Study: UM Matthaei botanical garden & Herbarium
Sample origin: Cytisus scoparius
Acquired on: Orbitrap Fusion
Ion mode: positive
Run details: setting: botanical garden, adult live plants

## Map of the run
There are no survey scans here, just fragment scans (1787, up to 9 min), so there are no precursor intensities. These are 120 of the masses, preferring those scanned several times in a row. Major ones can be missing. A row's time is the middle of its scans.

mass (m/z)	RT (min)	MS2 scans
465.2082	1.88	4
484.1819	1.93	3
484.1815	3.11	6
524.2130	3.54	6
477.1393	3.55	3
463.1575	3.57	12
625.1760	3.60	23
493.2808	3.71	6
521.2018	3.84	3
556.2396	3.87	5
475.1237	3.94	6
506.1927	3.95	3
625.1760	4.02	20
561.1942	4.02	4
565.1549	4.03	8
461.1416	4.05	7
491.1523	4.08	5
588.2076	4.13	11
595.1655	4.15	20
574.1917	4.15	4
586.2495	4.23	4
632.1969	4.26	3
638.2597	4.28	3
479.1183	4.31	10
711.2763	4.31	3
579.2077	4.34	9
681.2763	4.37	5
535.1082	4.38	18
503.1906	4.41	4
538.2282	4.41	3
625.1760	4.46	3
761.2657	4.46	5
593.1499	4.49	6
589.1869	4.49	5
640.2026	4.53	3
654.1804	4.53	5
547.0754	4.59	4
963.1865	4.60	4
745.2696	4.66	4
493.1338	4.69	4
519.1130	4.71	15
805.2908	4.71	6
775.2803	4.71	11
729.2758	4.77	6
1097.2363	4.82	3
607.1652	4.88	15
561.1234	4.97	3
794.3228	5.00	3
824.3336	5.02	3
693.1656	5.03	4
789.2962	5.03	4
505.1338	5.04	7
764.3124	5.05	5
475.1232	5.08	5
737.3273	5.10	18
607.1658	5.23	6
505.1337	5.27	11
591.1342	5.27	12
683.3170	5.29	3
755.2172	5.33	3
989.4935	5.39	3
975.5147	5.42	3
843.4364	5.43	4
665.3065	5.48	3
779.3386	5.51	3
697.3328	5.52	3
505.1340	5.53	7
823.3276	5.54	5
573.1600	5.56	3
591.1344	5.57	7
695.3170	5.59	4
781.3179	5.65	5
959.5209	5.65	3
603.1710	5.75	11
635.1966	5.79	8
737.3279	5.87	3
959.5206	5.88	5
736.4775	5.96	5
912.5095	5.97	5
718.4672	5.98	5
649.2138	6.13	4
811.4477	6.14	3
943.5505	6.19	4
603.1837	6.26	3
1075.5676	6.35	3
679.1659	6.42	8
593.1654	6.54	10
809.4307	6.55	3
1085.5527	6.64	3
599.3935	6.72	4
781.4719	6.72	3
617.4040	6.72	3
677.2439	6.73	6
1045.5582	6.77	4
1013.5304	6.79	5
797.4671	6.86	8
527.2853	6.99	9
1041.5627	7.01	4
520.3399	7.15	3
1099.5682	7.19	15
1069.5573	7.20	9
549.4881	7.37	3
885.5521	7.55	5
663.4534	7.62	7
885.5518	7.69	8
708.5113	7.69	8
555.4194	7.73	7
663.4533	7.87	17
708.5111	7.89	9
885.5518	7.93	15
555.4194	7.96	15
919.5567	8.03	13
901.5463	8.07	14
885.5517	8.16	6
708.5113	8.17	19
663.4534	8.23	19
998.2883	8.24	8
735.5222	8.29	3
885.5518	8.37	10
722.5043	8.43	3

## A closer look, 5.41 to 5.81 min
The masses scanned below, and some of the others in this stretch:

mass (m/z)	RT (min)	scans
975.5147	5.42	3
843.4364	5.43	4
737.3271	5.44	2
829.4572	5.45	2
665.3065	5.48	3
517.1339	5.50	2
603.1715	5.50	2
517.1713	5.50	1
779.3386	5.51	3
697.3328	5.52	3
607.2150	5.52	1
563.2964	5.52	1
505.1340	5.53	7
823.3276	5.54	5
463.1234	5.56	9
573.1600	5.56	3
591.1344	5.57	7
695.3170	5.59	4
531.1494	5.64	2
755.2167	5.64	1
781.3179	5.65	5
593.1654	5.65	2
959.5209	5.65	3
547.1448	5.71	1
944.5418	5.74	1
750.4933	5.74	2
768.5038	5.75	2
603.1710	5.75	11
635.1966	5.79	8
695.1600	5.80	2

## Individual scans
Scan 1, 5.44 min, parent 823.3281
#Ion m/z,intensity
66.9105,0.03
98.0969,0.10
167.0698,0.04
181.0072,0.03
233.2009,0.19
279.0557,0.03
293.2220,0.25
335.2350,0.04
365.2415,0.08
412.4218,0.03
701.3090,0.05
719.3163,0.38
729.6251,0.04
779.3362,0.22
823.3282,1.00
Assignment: Tentative composition C41H49N4O14+. The selected precursor is its M+2 isotope peak.

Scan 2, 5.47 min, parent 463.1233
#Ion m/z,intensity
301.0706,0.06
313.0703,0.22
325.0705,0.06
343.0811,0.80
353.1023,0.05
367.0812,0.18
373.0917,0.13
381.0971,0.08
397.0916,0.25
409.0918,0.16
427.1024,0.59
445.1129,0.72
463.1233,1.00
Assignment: Composition C22H23O11+; not identified further.
Fragment ions: 463.1233 C22H23O11+ (precursor); 445.1129 C22H21O10+; 427.1024 C22H19O9+; 409.0918 C22H17O8+; 397.0916 C21H17O8+; 381.0971 C21H17O7+; 373.0917 C19H17O8+; 367.0812 C20H15O7+; 353.1023 C20H17O6+; 343.0811 C18H15O7+; 325.0705 C18H13O6+; 313.0703 C17H13O6+; 301.0706 C16H13O6+

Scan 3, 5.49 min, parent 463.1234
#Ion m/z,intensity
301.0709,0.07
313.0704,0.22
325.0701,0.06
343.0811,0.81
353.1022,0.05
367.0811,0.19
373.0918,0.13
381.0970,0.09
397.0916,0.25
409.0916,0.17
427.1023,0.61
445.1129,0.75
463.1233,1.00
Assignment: Composition C22H23O11+; not identified further.
Fragment ions: 463.1233 C22H23O11+ (precursor); 445.1129 C22H21O10+; 427.1023 C22H19O9+; 409.0916 C22H17O8+; 397.0916 C21H17O8+; 381.0970 C21H17O7+; 373.0918 C19H17O8+; 367.0811 C20H15O7+; 353.1022 C20H17O6+; 343.0811 C18H15O7+; 325.0701 C18H13O6+; 313.0704 C17H13O6+; 301.0709 C16H13O6+

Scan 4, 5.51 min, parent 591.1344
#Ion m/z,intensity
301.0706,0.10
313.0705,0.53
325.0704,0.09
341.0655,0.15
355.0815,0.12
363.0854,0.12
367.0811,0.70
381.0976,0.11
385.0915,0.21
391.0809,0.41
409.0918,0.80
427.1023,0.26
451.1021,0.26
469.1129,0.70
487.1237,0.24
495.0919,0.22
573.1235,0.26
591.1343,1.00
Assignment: Likely formula C27H26O15 ([M+H]+, ion C27H27O15+).
Fragment ions: 591.1343 C27H27O15+ (precursor); 573.1235 C27H25O14+; 495.0919 C25H19O11+; 487.1237 C24H23O11+; 469.1129 C24H21O10+; 451.1021 C24H19O9+; 427.1023 C22H19O9+; 409.0918 C22H17O8+; 391.0809 C22H15O7+; 385.0915 C20H17O8+; 381.0976 C21H17O7+; 367.0811 C20H15O7+; 363.0854 C21H15O6+; 355.0815 C19H15O7+; 341.0655 C18H13O7+; 325.0704 C18H13O6+; 313.0705 C17H13O6+; 301.0706 C16H13O6+

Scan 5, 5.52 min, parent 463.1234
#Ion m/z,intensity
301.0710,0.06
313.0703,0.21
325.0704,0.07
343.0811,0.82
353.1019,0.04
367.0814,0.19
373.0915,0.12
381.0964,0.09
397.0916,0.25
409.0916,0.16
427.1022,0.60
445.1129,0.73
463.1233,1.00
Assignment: Composition C22H23O11+; not identified further. Likely class: Flavonoids.
Fragment ions: 463.1233 C22H23O11+ (precursor); 445.1129 C22H21O10+; 427.1022 C22H19O9+; 409.0916 C22H17O8+; 397.0916 C21H17O8+; 381.0964 C21H17O7+; 373.0915 C19H17O8+; 367.0814 C20H15O7+; 353.1019 C20H17O6+; 343.0811 C18H15O7+; 325.0704 C18H13O6+; 313.0703 C17H13O6+; 301.0710 C16H13O6+

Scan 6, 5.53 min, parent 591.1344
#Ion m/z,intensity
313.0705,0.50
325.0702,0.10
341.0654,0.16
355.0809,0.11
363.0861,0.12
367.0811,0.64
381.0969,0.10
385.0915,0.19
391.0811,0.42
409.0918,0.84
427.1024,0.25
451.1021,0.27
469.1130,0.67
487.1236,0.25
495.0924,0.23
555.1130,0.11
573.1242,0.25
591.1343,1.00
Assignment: Likely formula C27H26O15 ([M+H]+, ion C27H27O15+).
Fragment ions: 591.1343 C27H27O15+ (precursor); 573.1242 C27H25O14+; 555.1130 C27H23O13+; 495.0924 C25H19O11+; 487.1236 C24H23O11+; 469.1130 C24H21O10+; 451.1021 C24H19O9+; 427.1024 C22H19O9+; 409.0918 C22H17O8+; 391.0811 C22H15O7+; 385.0915 C20H17O8+; 381.0969 C21H17O7+; 367.0811 C20H15O7+; 363.0861 C21H15O6+; 355.0809 C19H15O7+; 341.0654 C18H13O7+; 325.0702 C18H13O6+; 313.0705 C17H13O6+

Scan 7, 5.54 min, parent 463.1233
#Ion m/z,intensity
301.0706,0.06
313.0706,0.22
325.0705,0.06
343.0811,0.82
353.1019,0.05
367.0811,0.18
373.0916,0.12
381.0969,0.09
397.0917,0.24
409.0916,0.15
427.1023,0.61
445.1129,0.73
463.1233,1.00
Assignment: Composition C22H23O11+; not identified further.
Fragment ions: 463.1233 C22H23O11+ (precursor); 445.1129 C22H21O10+; 427.1023 C22H19O9+; 409.0916 C22H17O8+; 397.0917 C21H17O8+; 381.0969 C21H17O7+; 373.0916 C19H17O8+; 367.0811 C20H15O7+; 353.1019 C20H17O6+; 343.0811 C18H15O7+; 325.0705 C18H13O6+; 313.0706 C17H13O6+; 301.0706 C16H13O6+

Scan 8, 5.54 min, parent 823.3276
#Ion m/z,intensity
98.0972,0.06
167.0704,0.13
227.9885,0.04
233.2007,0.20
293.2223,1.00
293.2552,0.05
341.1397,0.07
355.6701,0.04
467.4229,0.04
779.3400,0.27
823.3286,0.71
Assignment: Tentative composition C41H48N6NaO11+.
Fragment ions: 823.3286 C41H48N6NaO11+ (precursor); 779.3400 C40H48N6NaO9+; 293.2223 C17H29N2O2+; 233.2007 C15H25N2+; 167.0704 C9H11O3+; 98.0972 C6H12N+

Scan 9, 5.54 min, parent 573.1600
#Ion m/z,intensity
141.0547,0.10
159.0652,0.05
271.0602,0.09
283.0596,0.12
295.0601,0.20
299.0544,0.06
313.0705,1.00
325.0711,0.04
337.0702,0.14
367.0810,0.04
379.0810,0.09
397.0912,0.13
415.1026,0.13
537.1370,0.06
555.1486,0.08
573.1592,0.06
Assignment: Composition C28H29O13+; not identified further.
Fragment ions: 573.1592 C28H29O13+ (precursor); 555.1486 C28H27O12+; 537.1370 C28H25O11+; 415.1026 C21H19O9+; 397.0912 C21H17O8+; 379.0810 C21H15O7+; 367.0810 C20H15O7+; 337.0702 C19H13O6+; 325.0711 C18H13O6+; 313.0705 C17H13O6+; 299.0544 C16H11O6+; 295.0601 C17H11O5+; 283.0596 C16H11O5+; 271.0602 C15H11O5+; 159.0652 C7H11O4+; 141.0547 C7H9O3+

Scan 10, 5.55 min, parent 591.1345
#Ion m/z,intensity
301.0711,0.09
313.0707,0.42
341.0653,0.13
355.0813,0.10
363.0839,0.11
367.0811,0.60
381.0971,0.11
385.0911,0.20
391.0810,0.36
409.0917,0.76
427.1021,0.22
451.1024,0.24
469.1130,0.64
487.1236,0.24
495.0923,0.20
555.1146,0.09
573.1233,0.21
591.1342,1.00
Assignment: Likely formula C27H26O15 ([M+H]+, ion C27H27O15+).
Fragment ions: 591.1342 C27H27O15+ (precursor); 573.1233 C27H25O14+; 555.1146 C27H23O13+; 495.0923 C25H19O11+; 487.1236 C24H23O11+; 469.1130 C24H21O10+; 451.1024 C24H19O9+; 427.1021 C22H19O9+; 409.0917 C22H17O8+; 391.0810 C22H15O7+; 385.0911 C20H17O8+; 381.0971 C21H17O7+; 367.0811 C20H15O7+; 355.0813 C19H15O7+; 341.0653 C18H13O7+; 313.0707 C17H13O6+; 301.0711 C16H13O6+

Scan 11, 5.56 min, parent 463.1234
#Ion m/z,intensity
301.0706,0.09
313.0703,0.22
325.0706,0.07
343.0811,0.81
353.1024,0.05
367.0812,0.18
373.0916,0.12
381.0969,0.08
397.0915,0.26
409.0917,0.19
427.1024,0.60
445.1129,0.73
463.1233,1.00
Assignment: Composition C22H23O11+; not identified further.
Fragment ions: 463.1233 C22H23O11+ (precursor); 445.1129 C22H21O10+; 427.1024 C22H19O9+; 409.0917 C22H17O8+; 397.0915 C21H17O8+; 381.0969 C21H17O7+; 373.0916 C19H17O8+; 367.0812 C20H15O7+; 353.1024 C20H17O6+; 343.0811 C18H15O7+; 325.0706 C18H13O6+; 313.0703 C17H13O6+; 301.0706 C16H13O6+

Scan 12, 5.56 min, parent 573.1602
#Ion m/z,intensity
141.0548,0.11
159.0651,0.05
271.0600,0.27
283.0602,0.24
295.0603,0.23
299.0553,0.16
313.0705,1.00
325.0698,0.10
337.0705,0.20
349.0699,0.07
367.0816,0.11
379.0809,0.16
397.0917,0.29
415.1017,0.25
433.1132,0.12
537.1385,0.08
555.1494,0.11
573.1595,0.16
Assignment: Composition C28H29O13+; not identified further.
Fragment ions: 573.1595 C28H29O13+ (precursor); 555.1494 C28H27O12+; 537.1385 C28H25O11+; 433.1132 C21H21O10+; 415.1017 C21H19O9+; 397.0917 C21H17O8+; 379.0809 C21H15O7+; 367.0816 C20H15O7+; 349.0699 C20H13O6+; 337.0705 C19H13O6+; 325.0698 C18H13O6+; 313.0705 C17H13O6+; 299.0553 C16H11O6+; 295.0603 C17H11O5+; 283.0602 C16H11O5+; 271.0600 C15H11O5+; 159.0651 C7H11O4+; 141.0548 C7H9O3+

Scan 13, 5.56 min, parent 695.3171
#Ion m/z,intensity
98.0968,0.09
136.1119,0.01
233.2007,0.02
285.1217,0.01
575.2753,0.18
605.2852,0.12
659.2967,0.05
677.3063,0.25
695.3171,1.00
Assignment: Losses from the precursor: H2O to 677.3063, 2 H2O to 659.2967. Formula candidates: C37H47N2O11+, score 0.55. If right, neutral C37H46N2O11, [M+H]+. Assuming C37H47N2O11+: assigned ions: 677.3063 C37H45N2O10+, 659.2967 C37H43N2O9+, 605.2852 C34H41N2O8+, 575.2753 C33H39N2O7+, 233.2007 C15H25N2+, 136.1119 C9H14N+, 98.0968 C6H12N+. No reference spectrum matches.

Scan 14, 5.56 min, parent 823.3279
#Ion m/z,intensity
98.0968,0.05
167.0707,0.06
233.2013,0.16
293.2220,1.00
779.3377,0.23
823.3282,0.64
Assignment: Tentative composition C41H48N6NaO11+.
Fragment ions: 823.3282 C41H48N6NaO11+ (precursor); 779.3377 C40H48N6NaO9+; 293.2220 C17H29N2O2+; 233.2013 C15H25N2+; 167.0707 C9H11O3+; 98.0968 C6H12N+

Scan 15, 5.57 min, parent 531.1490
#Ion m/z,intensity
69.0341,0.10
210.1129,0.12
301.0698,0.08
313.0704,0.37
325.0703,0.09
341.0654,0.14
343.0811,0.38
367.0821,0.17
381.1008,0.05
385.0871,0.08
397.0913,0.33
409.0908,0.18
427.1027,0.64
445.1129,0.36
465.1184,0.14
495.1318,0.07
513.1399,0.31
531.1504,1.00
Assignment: Tentative composition C26H27O12+.
Fragment ions: 531.1504 C26H27O12+ (precursor); 513.1399 C26H25O11+; 465.1184 C25H21O9+; 445.1129 C22H21O10+; 427.1027 C22H19O9+; 409.0908 C22H17O8+; 397.0913 C21H17O8+; 367.0821 C20H15O7+; 343.0811 C18H15O7+; 341.0654 C18H13O7+; 325.0703 C18H13O6+; 313.0704 C17H13O6+; 301.0698 C16H13O6+; 69.0341 C4H5O+

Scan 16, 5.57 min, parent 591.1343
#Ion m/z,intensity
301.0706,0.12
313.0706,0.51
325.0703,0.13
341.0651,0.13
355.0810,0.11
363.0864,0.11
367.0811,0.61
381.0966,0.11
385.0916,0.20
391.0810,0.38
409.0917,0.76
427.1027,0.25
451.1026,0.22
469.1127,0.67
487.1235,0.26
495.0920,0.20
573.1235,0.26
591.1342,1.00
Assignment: Likely formula C27H26O15 ([M+H]+, ion C27H27O15+). Likely class: Flavonoids.
Fragment ions: 591.1342 C27H27O15+ (precursor); 573.1235 C27H25O14+; 495.0920 C25H19O11+; 487.1235 C24H23O11+; 469.1127 C24H21O10+; 451.1026 C24H19O9+; 427.1027 C22H19O9+; 409.0917 C22H17O8+; 391.0810 C22H15O7+; 385.0916 C20H17O8+; 381.0966 C21H17O7+; 367.0811 C20H15O7+; 363.0864 C21H15O6+; 355.0810 C19H15O7+; 341.0651 C18H13O7+; 325.0703 C18H13O6+; 313.0706 C17H13O6+; 301.0706 C16H13O6+

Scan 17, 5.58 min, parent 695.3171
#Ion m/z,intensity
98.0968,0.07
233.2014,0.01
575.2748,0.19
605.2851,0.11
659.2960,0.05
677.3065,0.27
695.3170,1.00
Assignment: Losses from the precursor: H2O to 677.3065, 2 H2O to 659.2960. Formula candidates: C37H47N2O11+, score 0.55. If right, neutral C37H46N2O11, [M+H]+. Assuming C37H47N2O11+: fragments: 677.3065 C37H45N2O10+, 659.2960 C37H43N2O9+, 605.2851 C34H41N2O8+, 575.2748 C33H39N2O7+, 233.2014 C15H25N2+, 98.0968 C6H12N+. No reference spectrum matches.

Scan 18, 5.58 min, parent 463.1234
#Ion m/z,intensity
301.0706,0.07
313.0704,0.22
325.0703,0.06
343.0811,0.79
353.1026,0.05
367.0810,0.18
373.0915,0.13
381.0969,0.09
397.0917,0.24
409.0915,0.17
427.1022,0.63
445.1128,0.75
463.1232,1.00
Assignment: Composition C22H23O11+; not identified further.
Fragment ions: 463.1232 C22H23O11+ (precursor); 445.1128 C22H21O10+; 427.1022 C22H19O9+; 409.0915 C22H17O8+; 397.0917 C21H17O8+; 381.0969 C21H17O7+; 373.0915 C19H17O8+; 367.0810 C20H15O7+; 353.1026 C20H17O6+; 343.0811 C18H15O7+; 325.0703 C18H13O6+; 313.0704 C17H13O6+; 301.0706 C16H13O6+

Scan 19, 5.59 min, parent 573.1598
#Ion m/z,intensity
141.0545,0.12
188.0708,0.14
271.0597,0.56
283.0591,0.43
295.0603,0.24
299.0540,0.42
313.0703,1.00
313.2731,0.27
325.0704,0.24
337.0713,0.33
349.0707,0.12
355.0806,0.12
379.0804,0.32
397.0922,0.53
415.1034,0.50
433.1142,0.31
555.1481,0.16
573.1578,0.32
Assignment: Likely formula C28H28O13 ([M+H]+, ion C28H29O13+).
Fragment ions: 573.1578 C28H29O13+ (precursor); 555.1481 C28H27O12+; 433.1142 C21H21O10+; 415.1034 C21H19O9+; 397.0922 C21H17O8+; 379.0804 C21H15O7+; 355.0806 C19H15O7+; 349.0707 C20H13O6+; 337.0713 C19H13O6+; 325.0704 C18H13O6+; 313.0703 C17H13O6+; 299.0540 C16H11O6+; 295.0603 C17H11O5+; 283.0591 C16H11O5+; 271.0597 C15H11O5+; 141.0545 C7H9O3+

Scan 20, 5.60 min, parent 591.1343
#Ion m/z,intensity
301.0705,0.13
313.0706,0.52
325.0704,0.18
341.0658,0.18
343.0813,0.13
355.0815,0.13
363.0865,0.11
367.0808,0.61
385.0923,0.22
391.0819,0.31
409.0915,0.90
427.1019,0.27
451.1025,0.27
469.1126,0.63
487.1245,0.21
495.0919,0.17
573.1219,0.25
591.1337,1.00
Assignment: Likely formula C27H26O15 ([M+H]+, ion C27H27O15+).
Fragment ions: 591.1337 C27H27O15+ (precursor); 573.1219 C27H25O14+; 495.0919 C25H19O11+; 487.1245 C24H23O11+; 469.1126 C24H21O10+; 451.1025 C24H19O9+; 427.1019 C22H19O9+; 409.0915 C22H17O8+; 391.0819 C22H15O7+; 385.0923 C20H17O8+; 367.0808 C20H15O7+; 363.0865 C21H15O6+; 355.0815 C19H15O7+; 343.0813 C18H15O7+; 341.0658 C18H13O7+; 325.0704 C18H13O6+; 313.0706 C17H13O6+; 301.0705 C16H13O6+

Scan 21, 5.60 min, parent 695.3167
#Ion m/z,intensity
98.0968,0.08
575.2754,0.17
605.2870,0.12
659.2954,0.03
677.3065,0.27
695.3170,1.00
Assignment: Losses from the precursor: H2O to 677.3065, 2 H2O to 659.2954. Small ions: 98.0968 C6H12N+. Formula candidates: C37H47N2O11+, score 0.33. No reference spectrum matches.

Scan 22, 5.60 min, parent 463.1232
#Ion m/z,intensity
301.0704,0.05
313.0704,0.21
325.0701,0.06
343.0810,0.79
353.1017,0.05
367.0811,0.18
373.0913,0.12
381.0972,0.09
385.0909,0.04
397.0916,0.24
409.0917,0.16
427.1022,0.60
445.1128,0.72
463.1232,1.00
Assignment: Composition C22H23O11+; not identified further. Likely class: Flavonoids.
Fragment ions: 463.1232 C22H23O11+ (precursor); 445.1128 C22H21O10+; 427.1022 C22H19O9+; 409.0917 C22H17O8+; 397.0916 C21H17O8+; 385.0909 C20H17O8+; 381.0972 C21H17O7+; 373.0913 C19H17O8+; 367.0811 C20H15O7+; 353.1017 C20H17O6+; 343.0810 C18H15O7+; 325.0701 C18H13O6+; 313.0704 C17H13O6+; 301.0704 C16H13O6+

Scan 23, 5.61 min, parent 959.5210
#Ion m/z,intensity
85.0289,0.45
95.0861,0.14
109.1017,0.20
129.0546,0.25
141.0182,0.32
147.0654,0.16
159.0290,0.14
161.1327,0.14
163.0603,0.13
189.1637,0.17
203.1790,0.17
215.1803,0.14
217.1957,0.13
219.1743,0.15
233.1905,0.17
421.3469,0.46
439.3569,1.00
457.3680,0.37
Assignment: Likely formula C48H78O19 ([M+H]+, ion C48H79O19+).
Candidates for C48H78O19 [M+H]+, with the chance of each: CC1OC(OC2C(OC3C(OC4CCC5(C)C(CCC6(C)C5CC=C5C7CC(C)(CO)CC(O)C7(C)CCC56C)C4(C)CO)OC(C(=O)O)C(O)C3O)OC(CO)C(O)C2O)C(O)C(O)C1O (0.20); soyasaponin A3, CC1OC(OC2C(OC3C(OC4CCC5(C)C(CCC6(C)C5CC=C5C7CC(C)(C)C(O)C(O)C7(C)CCC56C)C4(C)CO)OC(C(=O)O)C(O)C3O)OC(CO)C(O)C2O)C(O)C(O)C1O (0.10); something else (0.70)
Fragment ions: 457.3680 C30H49O3+; 439.3569 C30H47O2+; 421.3469 C30H45O+; 233.1905 C16H25O+; 219.1743 C15H23O+; 217.1957 C16H25+; 215.1803 C16H23+; 203.1790 C15H23+; 189.1637 C14H21+; 163.0603 C6H11O5+; 161.1327 C12H17+; 159.0290 C6H7O5+; 147.0654 C6H11O4+; 141.0182 C6H5O4+; 129.0546 C6H9O3+; 109.1017 C8H13+; 95.0861 C7H11+; 85.0289 C4H5O2+

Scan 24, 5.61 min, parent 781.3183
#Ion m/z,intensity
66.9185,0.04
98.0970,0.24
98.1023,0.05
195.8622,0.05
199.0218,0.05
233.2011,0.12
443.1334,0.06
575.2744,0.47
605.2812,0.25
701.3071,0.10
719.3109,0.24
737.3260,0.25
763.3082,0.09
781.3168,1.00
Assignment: Losses from the precursor: H2O to 763.3082. Small ions: 98.0970 C6H12N+. No confident formula. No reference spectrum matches.

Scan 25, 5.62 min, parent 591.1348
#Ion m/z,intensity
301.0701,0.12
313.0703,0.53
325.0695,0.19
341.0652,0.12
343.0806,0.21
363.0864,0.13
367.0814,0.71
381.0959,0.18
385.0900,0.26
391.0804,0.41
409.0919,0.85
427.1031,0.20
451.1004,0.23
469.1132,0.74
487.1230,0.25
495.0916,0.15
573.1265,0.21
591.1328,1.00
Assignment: Likely formula C27H26O15 ([M+H]+, ion C27H27O15+). Likely class: Flavonoids.
Fragment ions: 591.1328 C27H27O15+ (precursor); 573.1265 C27H25O14+; 495.0916 C25H19O11+; 487.1230 C24H23O11+; 469.1132 C24H21O10+; 451.1004 C24H19O9+; 427.1031 C22H19O9+; 409.0919 C22H17O8+; 391.0804 C22H15O7+; 385.0900 C20H17O8+; 381.0959 C21H17O7+; 367.0814 C20H15O7+; 363.0864 C21H15O6+; 343.0806 C18H15O7+; 341.0652 C18H13O7+; 325.0695 C18H13O6+; 313.0703 C17H13O6+; 301.0701 C16H13O6+

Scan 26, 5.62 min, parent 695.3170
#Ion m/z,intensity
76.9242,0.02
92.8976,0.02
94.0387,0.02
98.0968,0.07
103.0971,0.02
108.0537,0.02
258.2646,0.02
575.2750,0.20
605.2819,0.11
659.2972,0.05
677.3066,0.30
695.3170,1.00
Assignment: Losses from the precursor: H2O to 677.3066, 2 H2O to 659.2972. Small ions: 103.0971 C3H11N4+, 98.0968 C6H12N+. Formula candidates: C36H44N6NaO7+, score 0.09. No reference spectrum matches.

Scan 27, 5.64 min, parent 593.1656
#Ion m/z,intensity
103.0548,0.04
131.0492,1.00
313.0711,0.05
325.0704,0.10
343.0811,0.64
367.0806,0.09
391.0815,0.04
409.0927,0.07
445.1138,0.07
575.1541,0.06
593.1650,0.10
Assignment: Likely formula C31H28O12 ([M+H]+, ion C31H29O12+).
Fragment ions: 593.1650 C31H29O12+ (precursor); 575.1541 C31H27O11+; 445.1138 C22H21O10+; 409.0927 C22H17O8+; 391.0815 C22H15O7+; 367.0806 C20H15O7+; 343.0811 C18H15O7+; 325.0704 C18H13O6+; 313.0711 C17H13O6+; 131.0492 C9H7O+; 103.0548 C8H7+

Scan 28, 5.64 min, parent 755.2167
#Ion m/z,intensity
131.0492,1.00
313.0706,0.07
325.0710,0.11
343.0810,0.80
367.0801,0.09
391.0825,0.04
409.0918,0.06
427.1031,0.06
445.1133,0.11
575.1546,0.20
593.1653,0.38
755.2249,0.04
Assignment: Tentative composition C37H39O17+.
Fragment ions: 755.2249 C37H39O17+ (precursor); 593.1653 C31H29O12+; 575.1546 C31H27O11+; 445.1133 C22H21O10+; 427.1031 C22H19O9+; 409.0918 C22H17O8+; 391.0825 C22H15O7+; 367.0801 C20H15O7+; 343.0810 C18H15O7+; 325.0710 C18H13O6+; 313.0706 C17H13O6+; 131.0492 C9H7O+

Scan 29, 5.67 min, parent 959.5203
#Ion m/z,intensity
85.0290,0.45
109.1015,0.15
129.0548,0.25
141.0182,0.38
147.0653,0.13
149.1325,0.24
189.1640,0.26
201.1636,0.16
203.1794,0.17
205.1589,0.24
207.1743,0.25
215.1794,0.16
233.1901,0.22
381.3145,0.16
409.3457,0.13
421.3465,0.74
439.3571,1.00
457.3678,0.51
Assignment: Likely formula C48H78O19 ([M+H]+, ion C48H79O19+).
Candidates for C48H78O19 [M+H]+, with the chance of each: CC1OC(OC2C(OC3C(OC4CCC5(C)C(CCC6(C)C5CC=C5C7CC(C)(CO)CC(O)C7(C)CCC56C)C4(C)CO)OC(C(=O)O)C(O)C3O)OC(CO)C(O)C2O)C(O)C(O)C1O (0.20); soyasaponin A3, CC1OC(OC2C(OC3C(OC4CCC5(C)C(CCC6(C)C5CC=C5C7CC(C)(C)C(O)C(O)C7(C)CCC56C)C4(C)CO)OC(C(=O)O)C(O)C3O)OC(CO)C(O)C2O)C(O)C(O)C1O (0.10); something else (0.70)
Fragment ions: 457.3678 C30H49O3+; 439.3571 C30H47O2+; 421.3465 C30H45O+; 409.3457 C29H45O+; 381.3145 C27H41O+; 233.1901 C16H25O+; 215.1794 C16H23+; 207.1743 C14H23O+; 205.1589 C14H21O+; 203.1794 C15H23+; 201.1636 C15H21+; 189.1640 C14H21+; 149.1325 C11H17+; 147.0653 C6H11O4+; 141.0182 C6H5O4+; 129.0548 C6H9O3+; 109.1015 C8H13+; 85.0290 C4H5O2+

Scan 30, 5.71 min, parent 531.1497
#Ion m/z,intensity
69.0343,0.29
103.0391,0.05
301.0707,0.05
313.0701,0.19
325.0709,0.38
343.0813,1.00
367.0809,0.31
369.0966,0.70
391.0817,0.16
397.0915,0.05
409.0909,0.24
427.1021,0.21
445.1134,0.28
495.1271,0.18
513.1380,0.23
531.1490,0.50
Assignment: Likely formula C26H26O12 ([M+H]+, ion C26H27O12+).
Candidates for C26H26O12 [M+H]+, with the chance of each: CC=CC(=O)OCC1OC(c2c(O)cc(O)c3c(=O)cc(-c4ccc(O)c(OC)c4)oc23)C(O)C(O)C1O (in silico) (0.07); CC=CC(=O)OCC1OC(c2c(O)cc3oc(-c4ccc(O)c(OC)c4)cc(=O)c3c2O)C(O)C(O)C1O (in silico) (0.04); something else (0.89)
Fragment ions: 531.1490 C26H27O12+ (precursor); 513.1380 C26H25O11+; 495.1271 C26H23O10+; 445.1134 C22H21O10+; 427.1021 C22H19O9+; 409.0909 C22H17O8+; 397.0915 C21H17O8+; 369.0966 C20H17O7+; 367.0809 C20H15O7+; 343.0813 C18H15O7+; 325.0709 C18H13O6+; 313.0701 C17H13O6+; 301.0707 C16H13O6+; 103.0391 C4H7O3+; 69.0343 C4H5O+

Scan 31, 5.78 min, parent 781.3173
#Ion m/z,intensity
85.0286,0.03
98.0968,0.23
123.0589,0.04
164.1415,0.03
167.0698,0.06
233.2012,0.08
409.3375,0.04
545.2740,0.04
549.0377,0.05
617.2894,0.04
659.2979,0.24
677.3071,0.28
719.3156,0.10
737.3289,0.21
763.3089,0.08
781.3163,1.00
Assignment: Losses from the precursor: H2O to 763.3089, CO2 to 737.3289. Small ions: 98.0968 C6H12N+, 85.0286 C4H5O2+. No confident formula. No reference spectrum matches.

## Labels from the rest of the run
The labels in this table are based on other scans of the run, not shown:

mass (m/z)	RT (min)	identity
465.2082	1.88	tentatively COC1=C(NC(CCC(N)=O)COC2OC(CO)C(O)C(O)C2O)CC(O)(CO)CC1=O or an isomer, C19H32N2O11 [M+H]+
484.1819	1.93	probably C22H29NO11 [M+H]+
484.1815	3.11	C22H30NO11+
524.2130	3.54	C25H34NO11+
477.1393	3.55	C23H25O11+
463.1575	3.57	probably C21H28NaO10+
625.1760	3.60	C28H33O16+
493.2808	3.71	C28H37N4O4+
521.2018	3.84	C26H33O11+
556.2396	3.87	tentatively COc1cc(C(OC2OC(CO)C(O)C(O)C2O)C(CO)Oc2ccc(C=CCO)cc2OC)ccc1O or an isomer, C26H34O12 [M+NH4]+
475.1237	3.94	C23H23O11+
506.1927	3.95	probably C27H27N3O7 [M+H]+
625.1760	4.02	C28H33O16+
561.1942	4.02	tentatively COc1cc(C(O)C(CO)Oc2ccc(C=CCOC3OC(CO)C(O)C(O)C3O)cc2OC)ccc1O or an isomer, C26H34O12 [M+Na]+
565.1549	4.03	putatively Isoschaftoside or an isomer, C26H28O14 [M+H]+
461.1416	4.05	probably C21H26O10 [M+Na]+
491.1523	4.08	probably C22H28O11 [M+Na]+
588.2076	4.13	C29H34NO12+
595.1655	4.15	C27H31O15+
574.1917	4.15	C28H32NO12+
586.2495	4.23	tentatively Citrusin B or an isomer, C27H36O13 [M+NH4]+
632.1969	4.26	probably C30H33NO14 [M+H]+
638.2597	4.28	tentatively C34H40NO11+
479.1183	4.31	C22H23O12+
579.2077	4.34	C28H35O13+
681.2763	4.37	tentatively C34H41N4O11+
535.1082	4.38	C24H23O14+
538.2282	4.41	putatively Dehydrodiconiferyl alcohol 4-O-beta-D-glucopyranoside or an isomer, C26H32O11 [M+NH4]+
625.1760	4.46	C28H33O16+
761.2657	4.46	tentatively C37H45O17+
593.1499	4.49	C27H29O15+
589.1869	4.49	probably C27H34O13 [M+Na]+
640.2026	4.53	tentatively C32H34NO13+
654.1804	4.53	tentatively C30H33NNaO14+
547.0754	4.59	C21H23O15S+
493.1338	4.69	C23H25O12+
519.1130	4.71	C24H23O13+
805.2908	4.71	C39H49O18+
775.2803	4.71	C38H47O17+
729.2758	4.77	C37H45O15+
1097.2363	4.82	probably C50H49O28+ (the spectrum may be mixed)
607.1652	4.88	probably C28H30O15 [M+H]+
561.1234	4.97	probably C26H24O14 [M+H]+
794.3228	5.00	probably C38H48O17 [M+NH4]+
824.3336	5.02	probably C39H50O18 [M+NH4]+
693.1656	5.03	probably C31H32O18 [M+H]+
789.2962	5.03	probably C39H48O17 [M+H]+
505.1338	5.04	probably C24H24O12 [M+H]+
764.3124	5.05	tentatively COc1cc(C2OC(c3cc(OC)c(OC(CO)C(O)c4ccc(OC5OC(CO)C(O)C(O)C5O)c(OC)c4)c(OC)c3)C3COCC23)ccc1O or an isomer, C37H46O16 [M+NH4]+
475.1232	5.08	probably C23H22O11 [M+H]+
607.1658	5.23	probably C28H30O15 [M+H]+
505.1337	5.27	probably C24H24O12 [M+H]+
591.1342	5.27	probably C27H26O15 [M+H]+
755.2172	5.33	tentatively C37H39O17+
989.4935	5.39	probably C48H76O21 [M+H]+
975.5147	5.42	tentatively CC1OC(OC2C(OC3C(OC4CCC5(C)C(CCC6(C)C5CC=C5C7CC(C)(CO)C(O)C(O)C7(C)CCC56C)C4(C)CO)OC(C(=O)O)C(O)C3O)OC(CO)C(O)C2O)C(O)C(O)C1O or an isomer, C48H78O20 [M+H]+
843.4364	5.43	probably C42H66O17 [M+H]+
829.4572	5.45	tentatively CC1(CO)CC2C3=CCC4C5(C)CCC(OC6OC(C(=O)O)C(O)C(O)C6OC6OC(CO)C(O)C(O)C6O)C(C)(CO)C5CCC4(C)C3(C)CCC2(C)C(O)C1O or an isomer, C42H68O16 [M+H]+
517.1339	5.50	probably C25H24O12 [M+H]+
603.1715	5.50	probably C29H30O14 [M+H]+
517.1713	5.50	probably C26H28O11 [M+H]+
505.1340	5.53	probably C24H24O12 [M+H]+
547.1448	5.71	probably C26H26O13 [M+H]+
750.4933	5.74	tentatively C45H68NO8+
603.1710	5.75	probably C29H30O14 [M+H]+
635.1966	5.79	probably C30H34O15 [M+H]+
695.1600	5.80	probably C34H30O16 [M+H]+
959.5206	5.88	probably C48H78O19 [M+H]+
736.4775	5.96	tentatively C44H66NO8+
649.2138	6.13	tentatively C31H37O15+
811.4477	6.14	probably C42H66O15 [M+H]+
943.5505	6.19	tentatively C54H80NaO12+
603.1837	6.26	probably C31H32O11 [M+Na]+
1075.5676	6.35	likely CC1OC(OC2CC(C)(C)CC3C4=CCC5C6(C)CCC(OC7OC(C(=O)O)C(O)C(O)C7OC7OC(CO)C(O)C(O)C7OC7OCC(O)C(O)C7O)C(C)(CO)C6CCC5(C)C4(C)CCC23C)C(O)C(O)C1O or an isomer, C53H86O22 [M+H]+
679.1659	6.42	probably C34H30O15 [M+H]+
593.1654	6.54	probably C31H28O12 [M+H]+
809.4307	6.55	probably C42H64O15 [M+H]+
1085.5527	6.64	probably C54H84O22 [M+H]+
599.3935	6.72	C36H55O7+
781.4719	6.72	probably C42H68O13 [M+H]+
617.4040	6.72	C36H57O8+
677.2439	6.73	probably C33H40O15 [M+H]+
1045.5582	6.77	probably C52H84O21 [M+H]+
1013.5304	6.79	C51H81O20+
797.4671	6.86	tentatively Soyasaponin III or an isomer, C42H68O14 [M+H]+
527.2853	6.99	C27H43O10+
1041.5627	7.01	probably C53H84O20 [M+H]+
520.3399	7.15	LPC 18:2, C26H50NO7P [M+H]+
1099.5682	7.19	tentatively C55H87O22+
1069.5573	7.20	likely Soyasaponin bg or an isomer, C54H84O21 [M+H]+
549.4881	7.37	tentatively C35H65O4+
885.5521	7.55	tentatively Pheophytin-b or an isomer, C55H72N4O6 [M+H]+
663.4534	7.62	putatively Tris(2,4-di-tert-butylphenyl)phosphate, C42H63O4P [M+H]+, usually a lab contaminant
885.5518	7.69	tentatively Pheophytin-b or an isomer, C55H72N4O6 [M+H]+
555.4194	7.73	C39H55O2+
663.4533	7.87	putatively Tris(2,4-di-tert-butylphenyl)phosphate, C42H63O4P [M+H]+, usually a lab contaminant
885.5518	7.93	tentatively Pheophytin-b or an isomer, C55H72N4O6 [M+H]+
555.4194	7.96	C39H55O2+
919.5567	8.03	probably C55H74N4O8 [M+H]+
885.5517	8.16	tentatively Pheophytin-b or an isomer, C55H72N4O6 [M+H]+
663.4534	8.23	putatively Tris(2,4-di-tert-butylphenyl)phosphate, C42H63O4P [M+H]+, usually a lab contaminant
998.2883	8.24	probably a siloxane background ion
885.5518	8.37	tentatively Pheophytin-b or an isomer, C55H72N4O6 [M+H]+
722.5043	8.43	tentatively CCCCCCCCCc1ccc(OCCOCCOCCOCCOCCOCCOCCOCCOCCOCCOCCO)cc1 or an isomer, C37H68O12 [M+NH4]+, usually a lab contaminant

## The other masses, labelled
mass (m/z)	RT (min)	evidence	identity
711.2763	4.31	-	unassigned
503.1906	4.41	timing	probably [M+H-H2O]+ of the molecule that gives 538.2282 (C26H32O11)
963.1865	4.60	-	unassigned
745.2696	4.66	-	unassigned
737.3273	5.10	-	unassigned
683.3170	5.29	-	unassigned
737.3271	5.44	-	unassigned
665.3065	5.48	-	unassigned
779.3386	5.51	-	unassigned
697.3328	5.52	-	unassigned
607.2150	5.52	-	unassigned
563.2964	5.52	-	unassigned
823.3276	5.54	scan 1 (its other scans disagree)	perhaps an isotope peak of C41H49N4O14+
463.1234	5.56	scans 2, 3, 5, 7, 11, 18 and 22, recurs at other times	C22H23O11+ (perhaps background, or a peak's tail)
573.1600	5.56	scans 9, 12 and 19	probably C28H28O13 [M+H]+
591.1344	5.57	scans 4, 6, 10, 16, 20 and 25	probably C27H26O15 [M+H]+
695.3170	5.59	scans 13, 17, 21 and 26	unassigned
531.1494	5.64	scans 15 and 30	probably C26H26O12 [M+H]+
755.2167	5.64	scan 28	tentatively C37H39O17+
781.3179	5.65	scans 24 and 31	unassigned
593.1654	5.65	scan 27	probably C31H28O12 [M+H]+
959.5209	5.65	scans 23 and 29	probably C48H78O19 [M+H]+
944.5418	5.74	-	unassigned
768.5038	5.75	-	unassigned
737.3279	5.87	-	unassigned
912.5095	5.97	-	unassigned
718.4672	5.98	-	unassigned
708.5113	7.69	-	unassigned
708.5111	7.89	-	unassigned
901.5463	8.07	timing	probably [M+H-H2O]+ of the molecule that gives 919.5567 (C55H74N4O8)
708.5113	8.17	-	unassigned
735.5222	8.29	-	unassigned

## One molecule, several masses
- At 4.41 min, 2 masses probably come from one molecule, putatively Dehydrodiconiferyl alcohol 4-O-beta-D-glucopyranoside or an isomer (C26H32O11): 538.2282 [M+NH4]+ and 503.1906 [M+H-H2O]+.
- At 8.03 min, 2 masses probably come from one molecule, C55H74N4O8: 919.5567 [M+H]+ and 901.5463 [M+H-H2O]+.